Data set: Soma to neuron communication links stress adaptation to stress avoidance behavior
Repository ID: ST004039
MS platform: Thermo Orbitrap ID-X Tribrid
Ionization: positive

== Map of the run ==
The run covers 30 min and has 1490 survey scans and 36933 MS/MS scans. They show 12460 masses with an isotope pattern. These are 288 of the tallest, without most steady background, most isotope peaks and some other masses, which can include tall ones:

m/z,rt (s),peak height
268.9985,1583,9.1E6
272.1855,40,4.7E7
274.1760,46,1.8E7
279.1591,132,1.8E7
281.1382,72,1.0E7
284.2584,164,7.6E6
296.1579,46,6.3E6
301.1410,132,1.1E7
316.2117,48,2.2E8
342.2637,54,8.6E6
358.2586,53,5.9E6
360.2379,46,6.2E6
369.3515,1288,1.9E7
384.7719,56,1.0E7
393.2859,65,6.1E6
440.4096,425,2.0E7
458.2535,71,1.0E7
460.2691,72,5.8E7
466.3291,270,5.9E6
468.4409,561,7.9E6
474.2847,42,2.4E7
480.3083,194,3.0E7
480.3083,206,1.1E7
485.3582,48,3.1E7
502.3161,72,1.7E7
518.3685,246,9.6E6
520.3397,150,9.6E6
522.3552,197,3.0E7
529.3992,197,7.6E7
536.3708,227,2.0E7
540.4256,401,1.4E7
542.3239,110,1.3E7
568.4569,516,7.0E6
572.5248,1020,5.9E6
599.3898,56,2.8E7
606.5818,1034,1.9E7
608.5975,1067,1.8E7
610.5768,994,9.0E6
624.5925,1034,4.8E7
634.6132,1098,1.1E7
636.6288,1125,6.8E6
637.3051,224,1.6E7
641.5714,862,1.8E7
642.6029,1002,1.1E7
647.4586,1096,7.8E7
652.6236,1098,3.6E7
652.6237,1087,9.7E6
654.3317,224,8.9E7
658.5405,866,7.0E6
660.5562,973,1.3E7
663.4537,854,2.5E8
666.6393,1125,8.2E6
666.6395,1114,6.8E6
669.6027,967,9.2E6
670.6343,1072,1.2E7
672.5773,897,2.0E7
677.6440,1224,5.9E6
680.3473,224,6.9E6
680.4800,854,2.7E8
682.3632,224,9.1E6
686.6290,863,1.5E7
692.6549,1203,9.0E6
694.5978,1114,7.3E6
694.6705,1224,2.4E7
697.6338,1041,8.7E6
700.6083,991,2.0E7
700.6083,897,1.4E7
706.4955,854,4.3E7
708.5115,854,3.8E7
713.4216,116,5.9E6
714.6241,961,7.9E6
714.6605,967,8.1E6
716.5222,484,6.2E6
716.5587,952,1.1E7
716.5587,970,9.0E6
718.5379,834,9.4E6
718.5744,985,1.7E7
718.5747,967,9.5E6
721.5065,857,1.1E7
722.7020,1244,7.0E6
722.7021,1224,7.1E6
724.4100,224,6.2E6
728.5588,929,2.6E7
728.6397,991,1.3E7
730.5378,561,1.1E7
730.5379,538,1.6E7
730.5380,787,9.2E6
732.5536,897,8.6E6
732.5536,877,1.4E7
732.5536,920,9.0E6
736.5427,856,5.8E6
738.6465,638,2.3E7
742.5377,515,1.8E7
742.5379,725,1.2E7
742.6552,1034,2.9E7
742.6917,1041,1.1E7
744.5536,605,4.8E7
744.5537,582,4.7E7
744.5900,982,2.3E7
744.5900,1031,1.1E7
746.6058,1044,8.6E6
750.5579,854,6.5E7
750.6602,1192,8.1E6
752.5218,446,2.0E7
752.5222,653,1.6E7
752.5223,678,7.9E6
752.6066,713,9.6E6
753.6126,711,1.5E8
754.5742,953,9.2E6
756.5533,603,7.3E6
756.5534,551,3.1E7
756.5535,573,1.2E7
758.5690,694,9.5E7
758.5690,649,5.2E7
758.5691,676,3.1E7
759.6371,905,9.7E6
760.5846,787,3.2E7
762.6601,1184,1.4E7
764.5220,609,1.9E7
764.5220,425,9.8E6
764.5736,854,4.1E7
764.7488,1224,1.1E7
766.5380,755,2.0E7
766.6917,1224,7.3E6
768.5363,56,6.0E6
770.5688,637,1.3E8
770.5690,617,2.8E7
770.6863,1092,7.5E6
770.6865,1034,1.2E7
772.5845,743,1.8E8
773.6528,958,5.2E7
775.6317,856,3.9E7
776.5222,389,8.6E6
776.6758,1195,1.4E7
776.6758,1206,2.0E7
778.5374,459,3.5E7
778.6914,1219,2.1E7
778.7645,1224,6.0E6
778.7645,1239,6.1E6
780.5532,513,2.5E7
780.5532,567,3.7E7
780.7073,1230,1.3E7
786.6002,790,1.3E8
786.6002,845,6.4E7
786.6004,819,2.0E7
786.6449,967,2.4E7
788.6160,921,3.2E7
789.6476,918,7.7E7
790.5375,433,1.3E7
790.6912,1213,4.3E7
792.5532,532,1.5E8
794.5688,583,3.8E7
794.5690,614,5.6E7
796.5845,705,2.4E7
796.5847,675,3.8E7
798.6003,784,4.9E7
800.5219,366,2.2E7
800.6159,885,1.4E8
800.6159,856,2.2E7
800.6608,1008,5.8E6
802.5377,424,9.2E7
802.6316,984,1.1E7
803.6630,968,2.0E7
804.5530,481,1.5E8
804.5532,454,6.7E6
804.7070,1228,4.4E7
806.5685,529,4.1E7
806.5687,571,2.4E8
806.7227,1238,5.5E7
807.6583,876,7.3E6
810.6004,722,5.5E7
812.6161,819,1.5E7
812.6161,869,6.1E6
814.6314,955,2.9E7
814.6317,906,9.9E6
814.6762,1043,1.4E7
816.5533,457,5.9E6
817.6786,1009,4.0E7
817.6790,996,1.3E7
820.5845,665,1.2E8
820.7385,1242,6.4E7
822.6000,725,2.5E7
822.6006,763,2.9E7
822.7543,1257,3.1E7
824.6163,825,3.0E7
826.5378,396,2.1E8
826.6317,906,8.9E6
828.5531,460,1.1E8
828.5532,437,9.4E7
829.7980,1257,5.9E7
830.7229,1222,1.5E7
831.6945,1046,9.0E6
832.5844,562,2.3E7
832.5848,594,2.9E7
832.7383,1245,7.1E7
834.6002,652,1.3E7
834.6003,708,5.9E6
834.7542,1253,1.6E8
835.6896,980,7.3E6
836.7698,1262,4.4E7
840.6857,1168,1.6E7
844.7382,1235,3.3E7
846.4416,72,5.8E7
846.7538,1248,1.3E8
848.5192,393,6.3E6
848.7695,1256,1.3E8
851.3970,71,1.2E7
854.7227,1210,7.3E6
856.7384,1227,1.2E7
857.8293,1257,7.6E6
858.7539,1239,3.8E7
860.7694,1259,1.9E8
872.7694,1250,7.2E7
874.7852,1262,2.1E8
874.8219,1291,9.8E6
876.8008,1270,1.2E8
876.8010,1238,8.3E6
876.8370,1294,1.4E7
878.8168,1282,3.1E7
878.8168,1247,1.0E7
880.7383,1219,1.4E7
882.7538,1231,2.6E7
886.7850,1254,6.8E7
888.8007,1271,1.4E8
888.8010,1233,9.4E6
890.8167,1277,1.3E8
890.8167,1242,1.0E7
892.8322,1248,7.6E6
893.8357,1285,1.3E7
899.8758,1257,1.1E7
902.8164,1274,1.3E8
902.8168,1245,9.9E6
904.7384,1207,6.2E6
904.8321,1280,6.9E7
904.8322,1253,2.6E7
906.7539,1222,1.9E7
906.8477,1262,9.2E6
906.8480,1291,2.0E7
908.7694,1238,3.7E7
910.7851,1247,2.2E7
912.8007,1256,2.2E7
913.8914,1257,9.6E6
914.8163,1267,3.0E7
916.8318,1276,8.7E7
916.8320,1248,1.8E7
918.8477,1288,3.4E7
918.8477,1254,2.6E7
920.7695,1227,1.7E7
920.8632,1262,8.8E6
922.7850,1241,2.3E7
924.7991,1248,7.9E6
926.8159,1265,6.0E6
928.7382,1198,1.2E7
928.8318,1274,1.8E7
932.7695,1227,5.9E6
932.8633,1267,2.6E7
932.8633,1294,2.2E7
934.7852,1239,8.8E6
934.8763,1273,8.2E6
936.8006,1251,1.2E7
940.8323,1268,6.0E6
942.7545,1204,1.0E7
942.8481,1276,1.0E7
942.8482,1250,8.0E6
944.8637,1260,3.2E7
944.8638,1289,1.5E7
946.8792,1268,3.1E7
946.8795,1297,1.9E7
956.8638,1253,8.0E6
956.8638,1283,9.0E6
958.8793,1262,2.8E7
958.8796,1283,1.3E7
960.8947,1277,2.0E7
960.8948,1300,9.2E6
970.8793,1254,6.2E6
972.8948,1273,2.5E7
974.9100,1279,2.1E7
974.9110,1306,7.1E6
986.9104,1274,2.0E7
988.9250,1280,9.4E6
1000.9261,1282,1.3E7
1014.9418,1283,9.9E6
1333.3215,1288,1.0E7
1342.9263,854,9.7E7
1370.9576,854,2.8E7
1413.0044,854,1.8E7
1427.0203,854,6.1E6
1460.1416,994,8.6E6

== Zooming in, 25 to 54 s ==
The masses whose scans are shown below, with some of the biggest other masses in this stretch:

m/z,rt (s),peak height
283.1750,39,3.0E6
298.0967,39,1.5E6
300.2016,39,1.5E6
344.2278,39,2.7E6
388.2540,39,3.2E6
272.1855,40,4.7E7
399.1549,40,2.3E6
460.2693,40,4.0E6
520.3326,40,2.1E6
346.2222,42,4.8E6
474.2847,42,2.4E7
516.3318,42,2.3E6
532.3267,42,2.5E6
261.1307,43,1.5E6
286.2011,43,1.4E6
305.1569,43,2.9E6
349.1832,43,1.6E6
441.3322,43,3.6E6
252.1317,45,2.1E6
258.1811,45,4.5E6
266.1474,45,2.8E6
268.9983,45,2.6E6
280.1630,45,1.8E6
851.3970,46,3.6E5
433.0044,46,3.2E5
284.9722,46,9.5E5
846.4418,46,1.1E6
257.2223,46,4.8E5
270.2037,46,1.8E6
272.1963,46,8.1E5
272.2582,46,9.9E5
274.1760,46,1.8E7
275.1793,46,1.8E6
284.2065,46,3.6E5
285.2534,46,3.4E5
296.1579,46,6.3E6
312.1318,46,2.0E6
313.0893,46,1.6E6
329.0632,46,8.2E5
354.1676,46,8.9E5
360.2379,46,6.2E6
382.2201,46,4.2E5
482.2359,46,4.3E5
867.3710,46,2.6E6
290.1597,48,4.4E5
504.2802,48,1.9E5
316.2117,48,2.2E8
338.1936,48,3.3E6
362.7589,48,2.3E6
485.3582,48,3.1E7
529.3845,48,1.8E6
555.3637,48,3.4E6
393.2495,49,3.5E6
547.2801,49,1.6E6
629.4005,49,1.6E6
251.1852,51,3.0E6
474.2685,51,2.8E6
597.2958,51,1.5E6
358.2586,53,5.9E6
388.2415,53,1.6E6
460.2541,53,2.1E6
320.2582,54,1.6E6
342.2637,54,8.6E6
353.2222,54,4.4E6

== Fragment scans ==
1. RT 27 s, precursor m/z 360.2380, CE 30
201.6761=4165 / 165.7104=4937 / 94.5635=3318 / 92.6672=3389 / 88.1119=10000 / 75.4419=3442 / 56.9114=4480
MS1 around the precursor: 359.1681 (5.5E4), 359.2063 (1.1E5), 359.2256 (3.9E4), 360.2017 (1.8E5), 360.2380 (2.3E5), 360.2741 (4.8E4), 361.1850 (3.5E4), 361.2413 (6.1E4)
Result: Best ion formula, uncertain: C18H34NO6+. A better scan would help confirm this. Much of the strong signal is not assigned to this ion. The spectrum may be mixed.

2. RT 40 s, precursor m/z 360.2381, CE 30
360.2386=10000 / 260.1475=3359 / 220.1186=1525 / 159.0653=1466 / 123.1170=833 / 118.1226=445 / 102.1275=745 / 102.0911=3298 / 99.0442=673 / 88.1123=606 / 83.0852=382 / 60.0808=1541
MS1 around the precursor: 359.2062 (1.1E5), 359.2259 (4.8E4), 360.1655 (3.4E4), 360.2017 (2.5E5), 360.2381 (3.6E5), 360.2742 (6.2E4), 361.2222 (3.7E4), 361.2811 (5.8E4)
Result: The ion is C18H34NO6+. Confidence 0.98. The spectrum may be mixed.
Peak assignments:
60.0808 = C3H10N+
83.0852 = C6H11+
88.1123 = C5H14N+
99.0442 = C5H7O2+
102.0911 = C5H12NO+
102.1275 = C6H16N+
118.1226 = C6H16NO+
123.1170 = C9H15+
159.0653 = C7H11O4+
360.2386 = precursor

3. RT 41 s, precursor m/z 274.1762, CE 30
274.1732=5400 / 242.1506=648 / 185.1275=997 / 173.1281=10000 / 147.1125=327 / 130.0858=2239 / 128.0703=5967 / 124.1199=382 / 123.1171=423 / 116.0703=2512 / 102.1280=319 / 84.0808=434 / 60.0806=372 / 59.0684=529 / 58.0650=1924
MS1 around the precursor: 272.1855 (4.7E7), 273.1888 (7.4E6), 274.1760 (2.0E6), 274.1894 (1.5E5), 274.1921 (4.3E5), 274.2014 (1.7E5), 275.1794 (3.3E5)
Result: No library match. Candidate ion formulas, none certain: C12H24N3O4+, score 0.66. Top candidate: [M+H]+ of C12H23N3O4. Under C12H24N3O4+: assigned ions: 185.1275 C9H17N2O2+, 173.1281 C8H17N2O2+, 130.0858 C6H12NO2+, 128.0703 C6H10NO2+, 123.1171 C9H15+, 116.0703 C5H10NO2+, 84.0808 C5H10N+, 58.0650 C3H8N+.

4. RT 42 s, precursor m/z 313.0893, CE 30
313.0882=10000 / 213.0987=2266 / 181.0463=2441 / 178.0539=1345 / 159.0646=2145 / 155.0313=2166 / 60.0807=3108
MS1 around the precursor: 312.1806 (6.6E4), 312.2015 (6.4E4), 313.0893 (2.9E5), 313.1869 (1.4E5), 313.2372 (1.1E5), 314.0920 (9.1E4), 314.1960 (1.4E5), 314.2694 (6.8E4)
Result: Ion C12H18NaO8+, likely [M+Na]+ of C12H18O8; structure open. Confidence 0.99. The spectrum may be mixed.
Peak assignments:
155.0313 = C5H8NaO4+
159.0646 = C7H11O4+
181.0463 = C7H10NaO4+
313.0882 = precursor
Candidates for C12H18O8 [M+Na]+, with the chance of each:
COC(=O)CCC(=O)OCCOC(=O)CCC(=O)OC, p=7%
2-(2-acetyloxypropanoyloxy)ethyl 2-acetyloxypropanoate, CC(=O)OC(C)C(=O)OCCOC(=O)C(C)OC(C)=O, p=6%
5-[2-(4-carboxybutanoyloxy)ethoxy]-5-oxopentanoic acid, O=C(O)CCCC(=O)OCCOC(=O)CCCC(=O)O, p=4%
something else, p=83%

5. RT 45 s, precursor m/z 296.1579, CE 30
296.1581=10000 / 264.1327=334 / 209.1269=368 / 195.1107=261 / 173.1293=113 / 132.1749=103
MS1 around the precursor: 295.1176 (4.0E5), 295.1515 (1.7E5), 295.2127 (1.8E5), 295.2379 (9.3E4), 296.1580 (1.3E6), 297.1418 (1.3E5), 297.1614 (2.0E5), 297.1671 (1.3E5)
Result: Best ion formula, uncertain: C12H23N3NaO4+.

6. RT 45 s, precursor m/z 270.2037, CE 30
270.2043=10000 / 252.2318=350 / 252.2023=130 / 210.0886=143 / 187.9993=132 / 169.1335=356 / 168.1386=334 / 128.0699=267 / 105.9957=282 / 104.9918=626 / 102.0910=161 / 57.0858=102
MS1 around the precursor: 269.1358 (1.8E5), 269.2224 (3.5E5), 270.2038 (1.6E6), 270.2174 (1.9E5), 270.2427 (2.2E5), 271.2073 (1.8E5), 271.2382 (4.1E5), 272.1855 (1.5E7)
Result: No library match. No formula scored well. Low-mass fragments fit 128.0699 C6H10NO2+, 102.0910 C5H12NO+.

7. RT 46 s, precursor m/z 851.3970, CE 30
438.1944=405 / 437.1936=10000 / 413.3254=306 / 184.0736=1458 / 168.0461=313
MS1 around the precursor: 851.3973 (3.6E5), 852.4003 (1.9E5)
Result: Best ion formula, uncertain: C48H60NaO12+. Confidence 0.73.
Peak assignments:
437.1936 = C24H30NaO6+

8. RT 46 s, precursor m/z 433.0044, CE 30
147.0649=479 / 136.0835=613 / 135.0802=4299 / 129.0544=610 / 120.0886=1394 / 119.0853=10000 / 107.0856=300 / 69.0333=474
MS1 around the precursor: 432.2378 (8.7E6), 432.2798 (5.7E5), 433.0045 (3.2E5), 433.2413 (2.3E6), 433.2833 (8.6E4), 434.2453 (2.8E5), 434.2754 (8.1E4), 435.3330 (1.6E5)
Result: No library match. Candidate ion formulas, none certain: C10H15N2O13P2+, score 0.77; C12H15KN2O11P+, score 0.15. Top candidate: [M+H]+ of C10H14N2O13P2. Under C10H15N2O13P2+: fragments: 147.0649 C6H11O4+, 135.0802 C9H11O+, 129.0544 C6H9O3+, 119.0853 C9H11+, 69.0333 C4H5O+. The spectrum may be mixed.

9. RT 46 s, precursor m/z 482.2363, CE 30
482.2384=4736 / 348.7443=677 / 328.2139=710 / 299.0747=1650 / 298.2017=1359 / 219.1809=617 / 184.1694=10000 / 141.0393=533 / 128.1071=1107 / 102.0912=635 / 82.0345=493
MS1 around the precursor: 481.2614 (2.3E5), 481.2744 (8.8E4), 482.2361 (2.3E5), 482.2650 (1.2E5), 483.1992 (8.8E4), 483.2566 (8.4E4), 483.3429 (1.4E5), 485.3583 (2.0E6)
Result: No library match. No formula scored well. Low-mass fragments fit 128.1071 C7H14NO+, 102.0912 C5H12NO+.

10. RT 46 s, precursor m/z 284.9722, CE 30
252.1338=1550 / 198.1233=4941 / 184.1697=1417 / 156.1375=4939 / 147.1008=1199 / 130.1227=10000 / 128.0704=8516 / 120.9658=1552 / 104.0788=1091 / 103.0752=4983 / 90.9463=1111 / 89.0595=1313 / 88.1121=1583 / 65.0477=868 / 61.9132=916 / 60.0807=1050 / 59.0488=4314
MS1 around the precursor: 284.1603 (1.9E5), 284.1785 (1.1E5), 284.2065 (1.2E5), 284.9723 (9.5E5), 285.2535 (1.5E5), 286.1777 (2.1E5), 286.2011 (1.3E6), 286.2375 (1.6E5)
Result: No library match. No formula scored well. Low-mass fragments fit 60.0807 C3H10N+, 59.0488 C3H7O+. The spectrum may be mixed.

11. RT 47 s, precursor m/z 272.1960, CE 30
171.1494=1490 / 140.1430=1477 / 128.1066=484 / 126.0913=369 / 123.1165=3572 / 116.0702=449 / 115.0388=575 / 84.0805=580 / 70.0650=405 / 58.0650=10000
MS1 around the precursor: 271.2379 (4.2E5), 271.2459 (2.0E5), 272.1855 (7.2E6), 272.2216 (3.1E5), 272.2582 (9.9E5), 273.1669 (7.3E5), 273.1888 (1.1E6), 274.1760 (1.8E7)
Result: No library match. No formula scored well. Low-mass fragments fit 140.1430 C9H18N+, 123.1165 C9H15+, 115.0388 C5H7O3+, 84.0805 C5H10N+, 58.0650 C3H8N+. The spectrum may be mixed.

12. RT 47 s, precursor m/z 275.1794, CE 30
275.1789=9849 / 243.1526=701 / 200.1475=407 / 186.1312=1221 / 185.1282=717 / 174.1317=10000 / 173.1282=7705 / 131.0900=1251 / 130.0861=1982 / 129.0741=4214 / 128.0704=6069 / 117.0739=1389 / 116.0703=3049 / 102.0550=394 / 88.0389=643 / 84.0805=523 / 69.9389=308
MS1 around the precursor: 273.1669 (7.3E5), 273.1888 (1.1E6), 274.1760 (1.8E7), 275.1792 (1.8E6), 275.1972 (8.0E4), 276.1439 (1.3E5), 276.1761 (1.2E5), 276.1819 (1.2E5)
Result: Best ion formula, uncertain: C12H24N3O4+. What was isolated is the M+1 isotope of that ion. Confidence 0.79.

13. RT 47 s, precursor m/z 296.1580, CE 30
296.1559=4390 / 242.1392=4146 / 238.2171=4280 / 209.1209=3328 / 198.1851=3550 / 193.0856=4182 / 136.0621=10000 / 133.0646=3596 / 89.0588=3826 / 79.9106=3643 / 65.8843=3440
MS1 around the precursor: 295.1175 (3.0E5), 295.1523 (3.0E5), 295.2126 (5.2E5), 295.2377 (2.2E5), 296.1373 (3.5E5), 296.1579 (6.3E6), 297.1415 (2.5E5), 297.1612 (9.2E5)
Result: Best ion formula, uncertain: C12H23N3NaO4+. Another ion of the same compound would help confirm this. Confidence 0.79.
Peak assignments:
89.0588 = C4H9O2+
133.0646 = C9H9O+
136.0621 = C7H8N2O+•
193.0856 = C11H13O3+
242.1392 = C12H20NO4+ loss of H3N2Na
296.1559 = precursor

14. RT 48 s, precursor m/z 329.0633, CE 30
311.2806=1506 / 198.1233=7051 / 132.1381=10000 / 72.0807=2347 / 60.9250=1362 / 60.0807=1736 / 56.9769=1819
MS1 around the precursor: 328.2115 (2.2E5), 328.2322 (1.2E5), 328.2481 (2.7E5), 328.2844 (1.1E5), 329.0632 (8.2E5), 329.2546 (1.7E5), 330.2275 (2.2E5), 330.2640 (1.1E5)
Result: Comes out with scan 4, and together they fit one molecule, C12H18O8, as [M+Na]+ there and [M+K]+ here. That would make the ion C12H18KO8+.

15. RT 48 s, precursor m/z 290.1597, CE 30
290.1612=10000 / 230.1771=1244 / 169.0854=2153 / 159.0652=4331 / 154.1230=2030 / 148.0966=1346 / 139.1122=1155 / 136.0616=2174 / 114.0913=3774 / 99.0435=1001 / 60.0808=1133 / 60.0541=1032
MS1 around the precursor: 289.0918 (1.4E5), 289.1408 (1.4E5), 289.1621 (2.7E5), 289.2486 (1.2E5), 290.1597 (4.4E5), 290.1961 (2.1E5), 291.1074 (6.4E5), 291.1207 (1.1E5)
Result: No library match. No formula scored well. Low-mass fragments fit 159.0652 C7H11O4+, 148.0966 C6H14NO3+, 136.0616 C5H6N5+, 114.0913 C6H12NO+, 99.0435 C5H7O2+, 60.0808 C3H10N+. Often a marker: 136.0616 (protonated adenine); isomers are possible.

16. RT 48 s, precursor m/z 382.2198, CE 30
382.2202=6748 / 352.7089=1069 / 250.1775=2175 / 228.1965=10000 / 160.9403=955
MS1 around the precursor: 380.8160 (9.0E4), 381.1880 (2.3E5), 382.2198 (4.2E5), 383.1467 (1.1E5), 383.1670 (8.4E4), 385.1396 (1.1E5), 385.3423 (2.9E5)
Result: The ion is C18H33NNaO6+. Another ion of the same compound would help confirm this.

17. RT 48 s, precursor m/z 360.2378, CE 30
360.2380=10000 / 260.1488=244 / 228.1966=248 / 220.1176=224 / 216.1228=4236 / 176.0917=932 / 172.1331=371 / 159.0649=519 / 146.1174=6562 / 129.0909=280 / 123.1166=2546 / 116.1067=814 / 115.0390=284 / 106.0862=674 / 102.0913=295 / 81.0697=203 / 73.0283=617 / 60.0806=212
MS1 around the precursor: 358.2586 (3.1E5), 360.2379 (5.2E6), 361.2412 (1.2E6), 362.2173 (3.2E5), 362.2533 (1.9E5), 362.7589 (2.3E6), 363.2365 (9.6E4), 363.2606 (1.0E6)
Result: Ion C18H34NO6+, likely [M+H]+ of C18H33NO6; structure open. Confidence 0.87.
Peak assignments:
73.0283 = C3H5O2+
102.0913 = C5H12NO+
106.0862 = C4H12NO2+
115.0390 = C5H7O3+
116.1067 = C6H14NO+
123.1166 = C9H15+
129.0909 = C7H13O2+
146.1174 = C7H16NO2+
159.0649 = C7H11O4+
172.1331 = C9H18NO2+
176.0917 = C7H14NO4+
216.1228 = C10H18NO4+
360.2380 = precursor
Candidates for C18H33NO6 [M+H]+, with the chance of each:
COC(=O)CCC(=O)OC1CC(C)(C)N(OCC(C)(C)O)C(C)(C)C1, p=34%
CC(C)(O)CON1C(C)(C)CC(OC(=O)CCCC(=O)O)CC1(C)C, p=11%
something else, p=55%

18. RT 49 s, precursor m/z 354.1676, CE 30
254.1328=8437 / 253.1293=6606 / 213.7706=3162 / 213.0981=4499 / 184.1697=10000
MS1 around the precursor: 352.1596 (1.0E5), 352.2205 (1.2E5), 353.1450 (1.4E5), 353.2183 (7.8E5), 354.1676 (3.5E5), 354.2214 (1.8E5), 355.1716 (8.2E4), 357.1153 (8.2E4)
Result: The ion is C16H29KNO5+. Another ion of the same compound would help confirm this.

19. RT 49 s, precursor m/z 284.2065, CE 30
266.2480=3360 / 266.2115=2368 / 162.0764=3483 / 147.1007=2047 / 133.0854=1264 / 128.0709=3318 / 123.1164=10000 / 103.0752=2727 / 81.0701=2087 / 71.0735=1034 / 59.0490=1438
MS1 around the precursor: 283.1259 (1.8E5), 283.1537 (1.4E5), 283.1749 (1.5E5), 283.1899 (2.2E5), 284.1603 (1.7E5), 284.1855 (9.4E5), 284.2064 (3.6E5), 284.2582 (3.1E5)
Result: The ion is C12H30NO6+. Confidence 0.98. Likely class: Organooxygen compounds. A better scan would help confirm this. The spectrum may be mixed.
Peak assignments:
59.0490 = C3H7O+
81.0701 = C6H9+
103.0752 = C5H11O2+
123.1164 = C9H15+
133.0854 = C6H13O3+
147.1007 = C7H15O3+

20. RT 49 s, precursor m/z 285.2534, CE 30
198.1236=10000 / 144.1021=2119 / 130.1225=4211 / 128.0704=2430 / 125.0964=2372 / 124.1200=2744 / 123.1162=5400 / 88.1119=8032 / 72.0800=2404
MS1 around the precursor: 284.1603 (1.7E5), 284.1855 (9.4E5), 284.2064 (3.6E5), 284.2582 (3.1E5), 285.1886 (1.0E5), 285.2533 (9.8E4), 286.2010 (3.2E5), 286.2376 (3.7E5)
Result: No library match. No formula scored well. Low-mass fragments fit 144.1021 C7H14NO2+, 130.1225 C7H16NO+, 128.0704 C6H10NO2+, 123.1162 C9H15+, 88.1119 C5H14N+. The spectrum may be mixed.

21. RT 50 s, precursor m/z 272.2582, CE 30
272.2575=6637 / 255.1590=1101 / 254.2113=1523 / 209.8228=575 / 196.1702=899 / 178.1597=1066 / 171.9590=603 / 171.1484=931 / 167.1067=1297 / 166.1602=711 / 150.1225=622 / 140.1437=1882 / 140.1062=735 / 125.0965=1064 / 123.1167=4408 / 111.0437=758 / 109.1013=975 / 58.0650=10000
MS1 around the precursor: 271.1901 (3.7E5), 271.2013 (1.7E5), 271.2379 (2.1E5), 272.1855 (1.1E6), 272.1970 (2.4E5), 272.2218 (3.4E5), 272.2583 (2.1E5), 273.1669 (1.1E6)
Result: Ion C16H34NO2+, likely [M+H]+ of C16H33NO2; structure open. Confidence 0.72. The spectrum may be mixed.
Peak assignments:
58.0650 = C3H8N+
109.1013 = C8H13+
123.1167 = C9H15+
125.0965 = C8H13O+
140.1062 = C8H14NO+
140.1437 = C9H18N+
272.2575 = precursor

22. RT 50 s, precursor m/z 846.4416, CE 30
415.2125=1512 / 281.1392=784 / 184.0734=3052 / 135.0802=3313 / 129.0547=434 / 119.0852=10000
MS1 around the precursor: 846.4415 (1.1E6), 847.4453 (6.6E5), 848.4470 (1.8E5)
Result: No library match. No formula scored well. Low-mass fragments fit 135.0802 C9H11O+, 119.0852 C9H11+.

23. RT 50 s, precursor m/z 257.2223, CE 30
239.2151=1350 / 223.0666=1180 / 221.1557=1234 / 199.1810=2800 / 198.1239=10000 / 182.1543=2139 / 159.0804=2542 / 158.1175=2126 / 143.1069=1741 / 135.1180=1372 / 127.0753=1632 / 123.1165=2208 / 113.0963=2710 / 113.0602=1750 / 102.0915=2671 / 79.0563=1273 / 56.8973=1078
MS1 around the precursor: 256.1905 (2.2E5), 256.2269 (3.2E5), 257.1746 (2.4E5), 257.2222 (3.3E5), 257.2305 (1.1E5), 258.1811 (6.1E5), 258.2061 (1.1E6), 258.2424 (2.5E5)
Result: Best ion formula, uncertain: C14H29N2O2+. A better scan would help confirm this. The spectrum may be mixed.

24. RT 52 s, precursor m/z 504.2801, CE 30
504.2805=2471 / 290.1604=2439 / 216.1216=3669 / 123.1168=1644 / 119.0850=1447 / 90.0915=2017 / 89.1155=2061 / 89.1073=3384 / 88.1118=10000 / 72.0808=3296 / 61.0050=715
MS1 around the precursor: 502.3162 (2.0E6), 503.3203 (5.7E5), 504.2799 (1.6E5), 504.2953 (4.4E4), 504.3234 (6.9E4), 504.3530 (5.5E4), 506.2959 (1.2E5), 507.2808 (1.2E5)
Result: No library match. No formula scored well. Low-mass fragments fit 123.1168 C9H15+, 119.0850 C9H11+, 90.0915 C4H12NO+, 89.1073 C4H13N2+, 88.1118 C5H14N+, 72.0808 C4H10N+. The spectrum may be mixed.

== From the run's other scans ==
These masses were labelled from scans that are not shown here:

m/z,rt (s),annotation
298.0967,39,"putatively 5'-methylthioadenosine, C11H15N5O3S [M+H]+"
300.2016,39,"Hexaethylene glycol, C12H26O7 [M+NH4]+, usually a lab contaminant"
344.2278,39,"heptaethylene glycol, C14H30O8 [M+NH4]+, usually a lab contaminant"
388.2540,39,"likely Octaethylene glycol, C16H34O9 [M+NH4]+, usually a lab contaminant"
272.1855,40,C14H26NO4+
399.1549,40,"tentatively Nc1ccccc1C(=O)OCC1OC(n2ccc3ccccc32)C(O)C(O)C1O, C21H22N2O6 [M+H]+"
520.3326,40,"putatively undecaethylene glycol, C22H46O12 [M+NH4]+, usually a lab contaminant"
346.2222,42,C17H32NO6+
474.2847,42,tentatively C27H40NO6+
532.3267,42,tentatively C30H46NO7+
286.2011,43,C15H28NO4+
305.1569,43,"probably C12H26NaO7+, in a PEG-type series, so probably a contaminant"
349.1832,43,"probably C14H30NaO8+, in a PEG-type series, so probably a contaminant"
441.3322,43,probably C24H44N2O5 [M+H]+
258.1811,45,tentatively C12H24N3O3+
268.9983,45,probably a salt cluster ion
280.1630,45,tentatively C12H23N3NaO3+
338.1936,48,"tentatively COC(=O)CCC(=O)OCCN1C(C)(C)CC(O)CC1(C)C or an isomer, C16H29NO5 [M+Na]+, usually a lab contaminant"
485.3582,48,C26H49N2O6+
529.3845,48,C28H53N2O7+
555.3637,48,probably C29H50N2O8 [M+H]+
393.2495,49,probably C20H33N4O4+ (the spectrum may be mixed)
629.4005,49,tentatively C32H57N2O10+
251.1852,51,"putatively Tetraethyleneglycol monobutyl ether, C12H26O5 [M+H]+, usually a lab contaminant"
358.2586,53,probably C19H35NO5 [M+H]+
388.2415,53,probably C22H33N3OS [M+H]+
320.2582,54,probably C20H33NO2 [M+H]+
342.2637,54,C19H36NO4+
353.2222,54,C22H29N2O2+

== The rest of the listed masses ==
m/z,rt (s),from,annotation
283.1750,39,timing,"probably [M+H]+ of the molecule that gives 300.2016 (Hexaethylene glycol), usually a lab contaminant"
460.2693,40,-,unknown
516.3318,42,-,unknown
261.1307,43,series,"probably a PEG-type polymer or detergent, one of a series with steps of C2H4O"
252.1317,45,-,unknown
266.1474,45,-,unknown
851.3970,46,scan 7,tentatively C48H60NaO12+
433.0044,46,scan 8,unknown
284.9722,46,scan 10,unknown
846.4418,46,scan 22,unknown
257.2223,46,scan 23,tentatively C14H29N2O2+ (the spectrum may be mixed)
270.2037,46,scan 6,unknown
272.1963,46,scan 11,unknown
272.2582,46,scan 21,probably C16H33NO2 [M+H]+ (the spectrum may be mixed)
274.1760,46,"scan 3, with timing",probably [M+H]+ of the molecule that gives 296.1579 (tentatively C12H23N3O4)
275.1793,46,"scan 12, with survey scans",probably an isotope peak of 274.1760
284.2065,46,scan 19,probably C12H30NO6+ (the spectrum may be mixed)
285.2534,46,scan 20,unknown
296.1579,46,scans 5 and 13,"tentatively C12H23N3NaO4+, which with 274.1760 and 312.1318 fits [M+Na]+ of C12H23N3O4"
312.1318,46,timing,probably [M+K]+ of the molecule that gives 296.1579 (tentatively C12H23N3O4)
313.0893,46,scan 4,probably C12H18O8 [M+Na]+ (the spectrum may be mixed)
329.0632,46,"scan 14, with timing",probably [M+K]+ of the molecule that gives 313.0893 (C12H18O8)
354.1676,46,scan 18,probably C16H29KNO5+
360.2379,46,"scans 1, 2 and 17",probably C18H33NO6 [M+H]+
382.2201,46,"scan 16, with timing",probably [M+Na]+ of the molecule that gives 360.2379 (C18H33NO6)
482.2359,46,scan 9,unknown
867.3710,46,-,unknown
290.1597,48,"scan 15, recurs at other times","unknown (perhaps background, or a peak's tail)"
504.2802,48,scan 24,unknown
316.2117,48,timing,"probably [M+H]+ of the molecule that gives 338.1936 (tentatively COC(=O)CCC(=O)OCCN1C(C)(C)CC(O)CC1(C)C or an isomer), usually a lab contaminant"
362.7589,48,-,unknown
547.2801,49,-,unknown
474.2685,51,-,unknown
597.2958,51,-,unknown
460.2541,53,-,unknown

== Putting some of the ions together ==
- At 39 s, 2 masses probably come from one molecule, Hexaethylene glycol (C12H26O7), usually a lab contaminant: 300.2016 [M+NH4]+ and 283.1750 [M+H]+.
- At 46 s, 2 masses probably come from one molecule, C18H33NO6: 360.2379 [M+H]+ and 382.2201 [M+Na]+.
- At 46 s, 2 masses probably come from one molecule, C12H18O8: 313.0893 [M+Na]+ and 329.0632 [M+K]+.
- At 46 s, 3 masses probably come from one molecule, C12H23N3O4: 296.1579 [M+Na]+, 274.1760 [M+H]+ and 312.1318 [M+K]+.
- At 48 s, 2 masses probably come from one molecule, tentatively COC(=O)CCC(=O)OCCN1C(C)(C)CC(O)CC1(C)C or an isomer (C16H29NO5), usually a lab contaminant: 338.1936 [M+Na]+ and 316.2117 [M+H]+.